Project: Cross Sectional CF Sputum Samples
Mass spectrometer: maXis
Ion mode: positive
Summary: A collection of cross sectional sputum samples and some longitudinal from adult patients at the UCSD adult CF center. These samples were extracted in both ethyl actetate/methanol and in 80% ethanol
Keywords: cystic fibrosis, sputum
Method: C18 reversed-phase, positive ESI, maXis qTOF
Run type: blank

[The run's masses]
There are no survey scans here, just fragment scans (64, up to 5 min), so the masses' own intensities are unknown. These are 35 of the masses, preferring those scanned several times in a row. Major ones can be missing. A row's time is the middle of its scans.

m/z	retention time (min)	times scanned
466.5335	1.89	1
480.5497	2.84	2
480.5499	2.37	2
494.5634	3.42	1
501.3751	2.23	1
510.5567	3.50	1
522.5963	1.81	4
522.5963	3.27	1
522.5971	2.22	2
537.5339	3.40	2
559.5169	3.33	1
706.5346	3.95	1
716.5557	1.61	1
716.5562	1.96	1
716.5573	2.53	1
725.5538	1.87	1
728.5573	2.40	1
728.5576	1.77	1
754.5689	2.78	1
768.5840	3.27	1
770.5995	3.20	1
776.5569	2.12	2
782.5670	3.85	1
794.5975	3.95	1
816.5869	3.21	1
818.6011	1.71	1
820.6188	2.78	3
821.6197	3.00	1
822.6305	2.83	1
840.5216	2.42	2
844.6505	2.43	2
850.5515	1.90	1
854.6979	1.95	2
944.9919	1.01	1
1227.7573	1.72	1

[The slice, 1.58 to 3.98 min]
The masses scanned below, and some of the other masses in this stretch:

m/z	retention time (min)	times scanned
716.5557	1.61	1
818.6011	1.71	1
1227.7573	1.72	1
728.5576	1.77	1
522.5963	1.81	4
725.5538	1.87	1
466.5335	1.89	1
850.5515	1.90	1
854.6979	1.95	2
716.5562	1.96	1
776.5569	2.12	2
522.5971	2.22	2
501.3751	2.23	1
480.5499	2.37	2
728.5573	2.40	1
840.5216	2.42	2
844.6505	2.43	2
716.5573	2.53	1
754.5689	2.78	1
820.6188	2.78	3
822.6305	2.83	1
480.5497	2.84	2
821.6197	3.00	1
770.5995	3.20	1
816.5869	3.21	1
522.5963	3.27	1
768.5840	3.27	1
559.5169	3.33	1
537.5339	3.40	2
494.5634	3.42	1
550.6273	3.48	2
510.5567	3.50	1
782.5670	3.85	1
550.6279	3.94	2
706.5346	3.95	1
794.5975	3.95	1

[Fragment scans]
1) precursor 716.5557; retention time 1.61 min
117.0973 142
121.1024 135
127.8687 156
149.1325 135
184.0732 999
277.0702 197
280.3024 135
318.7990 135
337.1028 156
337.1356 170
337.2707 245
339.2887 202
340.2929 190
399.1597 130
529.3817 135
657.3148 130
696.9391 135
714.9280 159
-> Best ion formula, uncertain: C40H79NO7P+.

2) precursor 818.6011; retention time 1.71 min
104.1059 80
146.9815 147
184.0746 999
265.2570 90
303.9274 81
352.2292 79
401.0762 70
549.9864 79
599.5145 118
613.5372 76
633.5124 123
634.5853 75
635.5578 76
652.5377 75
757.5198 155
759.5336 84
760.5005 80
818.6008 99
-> Best ion formula, uncertain: C48H85NO7P+. Likely class: Glycerophospholipids.
Fragment ions: 104.1059: C5H14NO+; 184.0746: C12H10NO+; 352.2292: C23H30NO2+; 599.5145: C36H72O4P+; 759.5336: C45H76O7P+ (C3H9N lost); 818.6008: C48H85NO7P+ (precursor)

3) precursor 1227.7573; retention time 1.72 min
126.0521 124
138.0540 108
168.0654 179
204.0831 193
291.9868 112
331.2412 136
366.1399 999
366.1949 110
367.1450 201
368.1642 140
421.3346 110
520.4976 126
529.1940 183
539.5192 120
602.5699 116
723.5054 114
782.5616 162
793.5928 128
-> Ion C60H111N2O23+, likely [M+H]+ of C60H110N2O23; structure open.
Fragment ions: 138.0540: C7H8NO2+; 168.0654: C8H10NO3+; 331.2412: C25H31+; 366.1399: C14H24NO10+; 366.1949: C22H26N2O3+•; 368.1642: C25H22NO2+; 421.3346: C29H43NO+•; 723.5054: C41H71O10+; 782.5616: C40H80NO13+; 793.5928: C45H81N2O9+
Ranked candidates for C60H110N2O23 [M+H]+: Gb4Cer d18:1/16:0, CCCCCCCCCCCCCC=CC(O)C(COC1OC(CO)C(OC2OC(CO)C(OC3OC(CO)C(O)C(OC4OC(CO)C(O)C(O)C4NC(C)=O)C3O)C(O)C2O)C(O)C1O)NC(=O)CCCCCCCCCCCCCCC: 0.13; GA1 d18:1/16:0, CCCCCCCCCCCCCC=CC(O)C(COC1OC(CO)C(OC2OC(CO)C(OC3OC(CO)C(O)C(OC4OC(CO)C(O)C(O)C4O)C3NC(C)=O)C(O)C2O)C(O)C1O)NC(=O)CCCCCCCCCCCCCCC: 0.10; iGb4Cer d18:0/16:1, CCCCCCC=CCCCCCCCC(=O)NC(COC1OC(CO)C(OC2OC(CO)C(O)C(OC3OC(CO)C(O)C(OC4OC(CO)C(O)C(O)C4NC(C)=O)C3O)C2O)C(O)C1O)C(O)CCCCCCCCCCCCCCC: 0.09; GA1 d20:1/14:0, CCCCCCCCCCCCCCCC=CC(O)C(COC1OC(CO)C(OC2OC(CO)C(OC3OC(CO)C(O)C(OC4OC(CO)C(O)C(O)C4O)C3NC(C)=O)C(O)C2O)C(O)C1O)NC(=O)CCCCCCCCCCCCC: 0.06; not listed: 0.62

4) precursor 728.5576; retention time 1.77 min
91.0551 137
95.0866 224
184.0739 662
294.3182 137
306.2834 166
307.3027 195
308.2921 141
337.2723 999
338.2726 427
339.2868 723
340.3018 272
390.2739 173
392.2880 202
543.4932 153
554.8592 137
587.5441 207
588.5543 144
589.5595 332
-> Ion formula C41H79NO7P+; adduct and structure open. Likely class: Glycerophospholipids.
Fragment ions: 91.0551: C7H7+; 95.0866: C7H11+; 184.0739: C5H15NO4P+; 337.2723: C21H37O3+; 340.3018: C24H38N+; 390.2739: C20H41NO4P+

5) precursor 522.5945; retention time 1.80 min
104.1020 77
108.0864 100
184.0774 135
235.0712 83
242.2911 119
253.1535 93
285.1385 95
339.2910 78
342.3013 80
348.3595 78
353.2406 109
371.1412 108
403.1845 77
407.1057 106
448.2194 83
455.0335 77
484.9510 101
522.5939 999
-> Best ion formula, uncertain: C36H76N+. A better scan would help confirm this.

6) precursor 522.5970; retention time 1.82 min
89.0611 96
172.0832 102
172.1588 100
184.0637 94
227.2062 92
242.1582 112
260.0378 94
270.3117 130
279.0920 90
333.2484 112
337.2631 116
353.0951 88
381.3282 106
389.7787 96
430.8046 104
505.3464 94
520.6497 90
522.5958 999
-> Best ion formula, uncertain: C36H76N+.

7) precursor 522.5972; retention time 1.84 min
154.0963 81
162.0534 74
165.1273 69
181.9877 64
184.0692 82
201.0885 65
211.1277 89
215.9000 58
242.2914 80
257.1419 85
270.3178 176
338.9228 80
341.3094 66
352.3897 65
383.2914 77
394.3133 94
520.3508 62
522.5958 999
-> Best ion formula, uncertain: C36H76N+.

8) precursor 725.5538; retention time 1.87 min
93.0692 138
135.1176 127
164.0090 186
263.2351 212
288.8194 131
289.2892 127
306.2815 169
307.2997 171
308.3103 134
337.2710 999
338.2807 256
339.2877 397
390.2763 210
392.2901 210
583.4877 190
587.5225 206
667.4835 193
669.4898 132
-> Mass differences fit C4H8 to 669.4898. Fragments with one fitting formula: 135.1176 C10H15+, 93.0692 C7H9+. Formula: undetermined. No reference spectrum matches.

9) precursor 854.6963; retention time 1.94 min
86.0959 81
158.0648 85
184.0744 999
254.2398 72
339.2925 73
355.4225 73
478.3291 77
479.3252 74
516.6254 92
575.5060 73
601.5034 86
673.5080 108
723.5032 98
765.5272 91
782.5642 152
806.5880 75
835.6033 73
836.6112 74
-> Best ion formula, uncertain: C50H97NO7P+.
Fragment ions: 86.0959: C5H12N+; 478.3291: C24H49NO6P+; 575.5060: C37H67O4+

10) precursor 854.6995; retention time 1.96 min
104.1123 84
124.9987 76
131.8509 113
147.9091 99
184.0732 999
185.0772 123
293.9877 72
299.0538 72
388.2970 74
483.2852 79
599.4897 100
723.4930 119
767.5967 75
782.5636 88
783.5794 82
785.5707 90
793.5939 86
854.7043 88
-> Ion C50H97NO7P+, likely [M+H]+ of C50H96NO7P; structure open. Likely class: Glycerophospholipids.
Fragment ions: 124.9987: C2H6O4P+; 184.0732: C5H15NO4P+; 767.5967: C45H84O7P+ (C5H13N lost); 854.7043: C50H97NO7P+ (precursor)

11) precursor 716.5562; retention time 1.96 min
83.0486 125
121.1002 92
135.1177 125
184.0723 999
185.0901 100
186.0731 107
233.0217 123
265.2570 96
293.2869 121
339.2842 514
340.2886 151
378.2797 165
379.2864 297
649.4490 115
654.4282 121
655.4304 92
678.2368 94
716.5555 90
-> ether phosphatidylcholine; PC O-32:2; C40H78NO7P; [M+H]+.
Fragment ions: 83.0486: C5H7O+; 121.1002: C9H13+; 135.1177: C10H15+; 184.0723: C5H15NO4P+; 378.2797: C26H36NO+

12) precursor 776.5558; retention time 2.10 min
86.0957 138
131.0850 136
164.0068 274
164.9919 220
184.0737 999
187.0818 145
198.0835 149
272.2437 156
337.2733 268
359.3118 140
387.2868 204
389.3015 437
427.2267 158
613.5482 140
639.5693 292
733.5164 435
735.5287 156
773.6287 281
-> Best ion formula, uncertain: C45H79NO7P+.

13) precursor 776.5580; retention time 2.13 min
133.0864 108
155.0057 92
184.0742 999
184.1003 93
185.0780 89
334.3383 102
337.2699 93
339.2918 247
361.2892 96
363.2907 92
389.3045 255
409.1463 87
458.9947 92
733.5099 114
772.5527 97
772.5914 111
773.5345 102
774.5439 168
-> Best ion formula, uncertain: C45H79NO7P+.
Fragment ions: 184.0742: C5H15NO4P+; 339.2918: C24H37N+•; 361.2892: C27H37+; 363.2907: C23H39O3+; 389.3045: C25H41O3+

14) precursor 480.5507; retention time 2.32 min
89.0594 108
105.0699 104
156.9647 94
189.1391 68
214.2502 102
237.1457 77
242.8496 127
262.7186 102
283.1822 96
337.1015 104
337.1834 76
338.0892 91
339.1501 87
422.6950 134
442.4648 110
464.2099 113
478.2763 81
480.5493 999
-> Best ion formula, uncertain: C33H70N+. A better scan would help confirm this.

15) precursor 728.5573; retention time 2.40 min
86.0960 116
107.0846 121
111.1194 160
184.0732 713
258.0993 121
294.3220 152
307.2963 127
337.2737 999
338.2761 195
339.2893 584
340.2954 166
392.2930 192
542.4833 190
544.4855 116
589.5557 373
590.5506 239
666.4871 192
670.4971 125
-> Ion formula C41H79NO7P+; adduct and structure open.
Fragment ions: 86.0960: C5H12N+; 107.0846: C8H11+; 184.0732: C5H15NO4P+; 337.2737: C21H37O3+; 339.2893: C21H39O3+; 589.5557: C39H73O3+; 590.5506: C38H72NO3+; 666.4871: C38H69NO6P+; 670.4971: C38H71O7P+•

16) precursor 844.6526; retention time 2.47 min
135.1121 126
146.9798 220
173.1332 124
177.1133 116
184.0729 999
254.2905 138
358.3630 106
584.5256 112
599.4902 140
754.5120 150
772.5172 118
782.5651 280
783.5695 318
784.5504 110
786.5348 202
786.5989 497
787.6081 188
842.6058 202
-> Fragments with one fitting formula: 173.1332 C13H17+, 135.1121 C5H15N2O2+. Formula: undetermined. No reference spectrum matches.

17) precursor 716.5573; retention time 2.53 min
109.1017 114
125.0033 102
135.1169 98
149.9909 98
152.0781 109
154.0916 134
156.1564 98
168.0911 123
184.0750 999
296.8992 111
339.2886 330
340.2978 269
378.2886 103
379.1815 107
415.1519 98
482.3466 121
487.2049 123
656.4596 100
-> Tentatively the lipid PC O-32:2 (C40H78NO7P, [M+H]+).
Fragment ions: 109.1017: C8H13+; 135.1169: C10H15+; 184.0750: C12H10NO+; 339.2886: C21H39O3+; 340.2978: C24H38N+

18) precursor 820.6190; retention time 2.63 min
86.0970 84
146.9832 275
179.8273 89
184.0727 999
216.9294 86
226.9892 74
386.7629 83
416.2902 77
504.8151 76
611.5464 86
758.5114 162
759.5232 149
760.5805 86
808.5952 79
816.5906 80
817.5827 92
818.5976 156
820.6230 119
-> Probably PC O-40:6, C48H86NO7P, as [M+H]+.
Fragment ions: 86.0970: C5H12N+; 146.9832: C4H4O4P+; 184.0727: C5H15NO4P+; 416.2902: C22H43NO4P+; 820.6230: C48H87NO7P+ (precursor)

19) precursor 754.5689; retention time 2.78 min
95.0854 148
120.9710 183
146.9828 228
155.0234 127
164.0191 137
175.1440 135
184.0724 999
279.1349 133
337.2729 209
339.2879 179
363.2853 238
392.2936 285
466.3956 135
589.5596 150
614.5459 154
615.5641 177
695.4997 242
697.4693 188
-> Mass differences fit C3H9N to 695.4997. Fragments with one fitting formula: 95.0854 C7H11+. Candidate ion formulas, none certain: C41H82NNaO7P+ 0.21. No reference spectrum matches.

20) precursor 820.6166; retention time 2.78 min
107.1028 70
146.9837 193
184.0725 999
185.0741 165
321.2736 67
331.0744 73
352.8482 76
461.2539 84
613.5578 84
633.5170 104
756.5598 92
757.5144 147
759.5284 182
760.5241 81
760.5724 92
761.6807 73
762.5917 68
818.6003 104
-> Tentatively the lipid PC O-40:6 (C48H86NO7P, [M+H]+).
Fragment ions: 146.9837: C4H4O4P+; 184.0725: C5H15NO4P+; 613.5578: C41H73O3+; 633.5170: C36H74O6P+

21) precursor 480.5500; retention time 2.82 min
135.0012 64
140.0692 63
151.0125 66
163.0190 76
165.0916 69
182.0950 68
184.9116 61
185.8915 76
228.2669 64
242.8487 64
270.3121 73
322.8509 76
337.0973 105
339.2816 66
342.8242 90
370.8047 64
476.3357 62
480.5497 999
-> Best ion formula, uncertain: C33H70N+.

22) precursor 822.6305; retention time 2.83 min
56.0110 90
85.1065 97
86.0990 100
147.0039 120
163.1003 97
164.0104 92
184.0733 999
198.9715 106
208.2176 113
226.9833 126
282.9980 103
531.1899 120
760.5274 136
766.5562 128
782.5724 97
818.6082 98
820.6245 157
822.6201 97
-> Tentatively the lipid PC O-40:5 (C48H88NO7P, [M+H]+). A better scan would help confirm this.
Fragment ions: 164.0104: C4H7NO4P+; 184.0733: C5H15NO4P+

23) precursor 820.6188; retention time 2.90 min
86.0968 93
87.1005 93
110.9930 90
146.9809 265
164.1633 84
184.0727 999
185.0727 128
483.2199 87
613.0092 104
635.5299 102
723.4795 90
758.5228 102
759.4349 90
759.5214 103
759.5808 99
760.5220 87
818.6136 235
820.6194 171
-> Probably PC O-40:6, C48H86NO7P, as [M+H]+.
Fragment ions: 86.0968: C5H12N+; 184.0727: C5H15NO4P+; 635.5299: C42H69NO3+•

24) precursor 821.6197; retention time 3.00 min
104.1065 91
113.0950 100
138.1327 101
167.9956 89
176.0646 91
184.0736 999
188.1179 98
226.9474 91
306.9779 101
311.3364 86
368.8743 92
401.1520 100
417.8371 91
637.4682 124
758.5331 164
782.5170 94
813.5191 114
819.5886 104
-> Fragments with one fitting formula: 104.1065 C5H14NO+. Formula: undetermined. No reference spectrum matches.

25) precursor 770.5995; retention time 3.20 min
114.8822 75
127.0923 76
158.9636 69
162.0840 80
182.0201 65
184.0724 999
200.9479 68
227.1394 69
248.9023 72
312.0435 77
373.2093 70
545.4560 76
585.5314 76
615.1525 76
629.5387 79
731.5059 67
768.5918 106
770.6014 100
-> Tentatively the lipid PC O-36:3 (C44H84NO7P, [M+H]+).
Fragment ions: 182.0201: C4H9NO5P+; 184.0724: C5H15NO4P+; 227.1394: C9H24O4P+; 545.4560: C35H61O4+; 770.6014: C44H85NO7P+ (precursor)

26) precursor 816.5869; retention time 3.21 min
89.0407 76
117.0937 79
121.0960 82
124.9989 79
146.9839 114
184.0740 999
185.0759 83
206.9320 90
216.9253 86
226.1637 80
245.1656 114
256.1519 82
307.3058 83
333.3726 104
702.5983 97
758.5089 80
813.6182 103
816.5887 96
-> Tentatively the lipid PC O-40:8 (C48H82NO7P, [M+H]+).
Fragment ions: 124.9989: C2H6O4P+; 146.9839: C4H4O4P+; 184.0740: C5H15NO4P+; 758.5089: C44H73NO7P+ (C4H10 lost); 816.5887: C48H83NO7P+ (precursor)

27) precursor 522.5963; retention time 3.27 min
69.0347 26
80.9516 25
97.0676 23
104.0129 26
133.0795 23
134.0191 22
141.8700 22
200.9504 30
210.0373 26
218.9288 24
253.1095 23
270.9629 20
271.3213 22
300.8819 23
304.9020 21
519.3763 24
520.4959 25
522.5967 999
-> Best ion formula, uncertain: C36H76N+.

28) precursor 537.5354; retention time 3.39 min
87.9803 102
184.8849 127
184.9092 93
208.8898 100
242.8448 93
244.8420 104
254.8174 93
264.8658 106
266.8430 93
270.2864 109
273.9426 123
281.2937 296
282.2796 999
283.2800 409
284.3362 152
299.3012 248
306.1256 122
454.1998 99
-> Ion C34H69N2O2+, likely [M+H]+ of C34H68N2O2; structure open. Some main peaks are unassigned, so the spectrum may be mixed.

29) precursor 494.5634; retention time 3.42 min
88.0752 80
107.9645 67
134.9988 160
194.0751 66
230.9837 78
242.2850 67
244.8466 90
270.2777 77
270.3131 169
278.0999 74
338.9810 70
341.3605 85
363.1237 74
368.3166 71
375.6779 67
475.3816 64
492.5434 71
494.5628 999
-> Fragments with one fitting formula: 88.0752 C4H10NO+. Formula: undetermined. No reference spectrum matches.

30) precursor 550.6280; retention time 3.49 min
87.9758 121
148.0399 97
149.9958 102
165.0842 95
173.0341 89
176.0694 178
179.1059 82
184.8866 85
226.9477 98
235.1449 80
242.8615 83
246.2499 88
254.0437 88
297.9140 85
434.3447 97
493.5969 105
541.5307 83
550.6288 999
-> Best ion formula, uncertain: C38H80N+.

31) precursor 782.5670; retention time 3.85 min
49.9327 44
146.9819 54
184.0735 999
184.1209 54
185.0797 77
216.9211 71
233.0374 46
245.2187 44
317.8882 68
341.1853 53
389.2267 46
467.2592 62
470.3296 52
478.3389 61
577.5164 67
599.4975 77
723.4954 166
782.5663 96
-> Probably PC 36:4, C44H80NO8P, as [M+H]+.
Fragment ions: 184.0735: C5H15NO4P+; 341.1853: C18H30O4P+; 389.2267: C30H29+; 577.5164: C37H69O4+; 723.4954: C41H72O8P+ (C3H9N lost); 782.5663: C44H81NO8P+ (precursor)

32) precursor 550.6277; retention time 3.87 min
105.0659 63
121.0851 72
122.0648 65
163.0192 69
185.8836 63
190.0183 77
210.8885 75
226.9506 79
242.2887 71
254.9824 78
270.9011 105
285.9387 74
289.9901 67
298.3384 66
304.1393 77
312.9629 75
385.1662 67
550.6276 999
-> Best ion formula, uncertain: C38H80N+.

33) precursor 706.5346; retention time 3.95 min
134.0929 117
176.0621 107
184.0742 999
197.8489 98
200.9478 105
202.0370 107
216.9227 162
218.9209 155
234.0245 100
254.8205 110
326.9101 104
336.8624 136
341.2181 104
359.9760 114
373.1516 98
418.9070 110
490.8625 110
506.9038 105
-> [M+H]+ of PC 30:0, C38H76NO8P (rule-based lipid annotation).
Fragment ions: 184.0742: C5H15NO4P+

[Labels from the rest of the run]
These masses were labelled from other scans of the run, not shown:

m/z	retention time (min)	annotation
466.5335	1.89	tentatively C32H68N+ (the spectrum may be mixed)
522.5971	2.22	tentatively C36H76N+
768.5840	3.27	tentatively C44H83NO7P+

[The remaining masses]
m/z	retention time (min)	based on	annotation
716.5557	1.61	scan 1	tentatively C40H79NO7P+
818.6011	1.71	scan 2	tentatively C48H85NO7P+
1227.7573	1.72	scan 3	probably C60H110N2O23 [M+H]+
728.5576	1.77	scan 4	C41H79NO7P+
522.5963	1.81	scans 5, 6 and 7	tentatively C36H76N+
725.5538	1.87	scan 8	unassigned
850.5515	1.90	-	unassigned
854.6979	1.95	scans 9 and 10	probably C50H96NO7P [M+H]+
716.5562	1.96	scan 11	PC O-32:2, C40H78NO7P [M+H]+
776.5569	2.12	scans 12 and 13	tentatively C45H79NO7P+
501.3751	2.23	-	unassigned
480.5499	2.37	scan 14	tentatively C33H70N+
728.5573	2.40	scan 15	C41H79NO7P+
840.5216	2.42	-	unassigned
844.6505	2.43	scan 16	unassigned
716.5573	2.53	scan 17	tentatively PC O-32:2, C40H78NO7P [M+H]+
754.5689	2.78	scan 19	unassigned
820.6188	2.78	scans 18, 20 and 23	likely PC O-40:6, C48H86NO7P [M+H]+
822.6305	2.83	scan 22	tentatively PC O-40:5, C48H88NO7P [M+H]+
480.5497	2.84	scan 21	tentatively C33H70N+
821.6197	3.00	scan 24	unassigned
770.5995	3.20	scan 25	tentatively PC O-36:3, C44H84NO7P [M+H]+
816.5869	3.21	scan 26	tentatively PC O-40:8, C48H82NO7P [M+H]+
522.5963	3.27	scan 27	tentatively C36H76N+
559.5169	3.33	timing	probably [M+Na]+ of the molecule that gives 537.5339 (C34H68N2O2)
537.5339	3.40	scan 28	probably C34H68N2O2 [M+H]+ (the spectrum may be mixed)
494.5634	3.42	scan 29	unassigned
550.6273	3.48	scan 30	tentatively C38H80N+
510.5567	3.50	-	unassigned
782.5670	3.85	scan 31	likely PC 36:4, C44H80NO8P [M+H]+
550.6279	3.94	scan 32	tentatively C38H80N+
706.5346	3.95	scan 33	PC 30:0, C38H76NO8P [M+H]+
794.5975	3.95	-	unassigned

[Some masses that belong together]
- At 3.40 min, 2 masses probably come from one molecule, C34H68N2O2: 537.5339 [M+H]+ and 559.5169 [M+Na]+.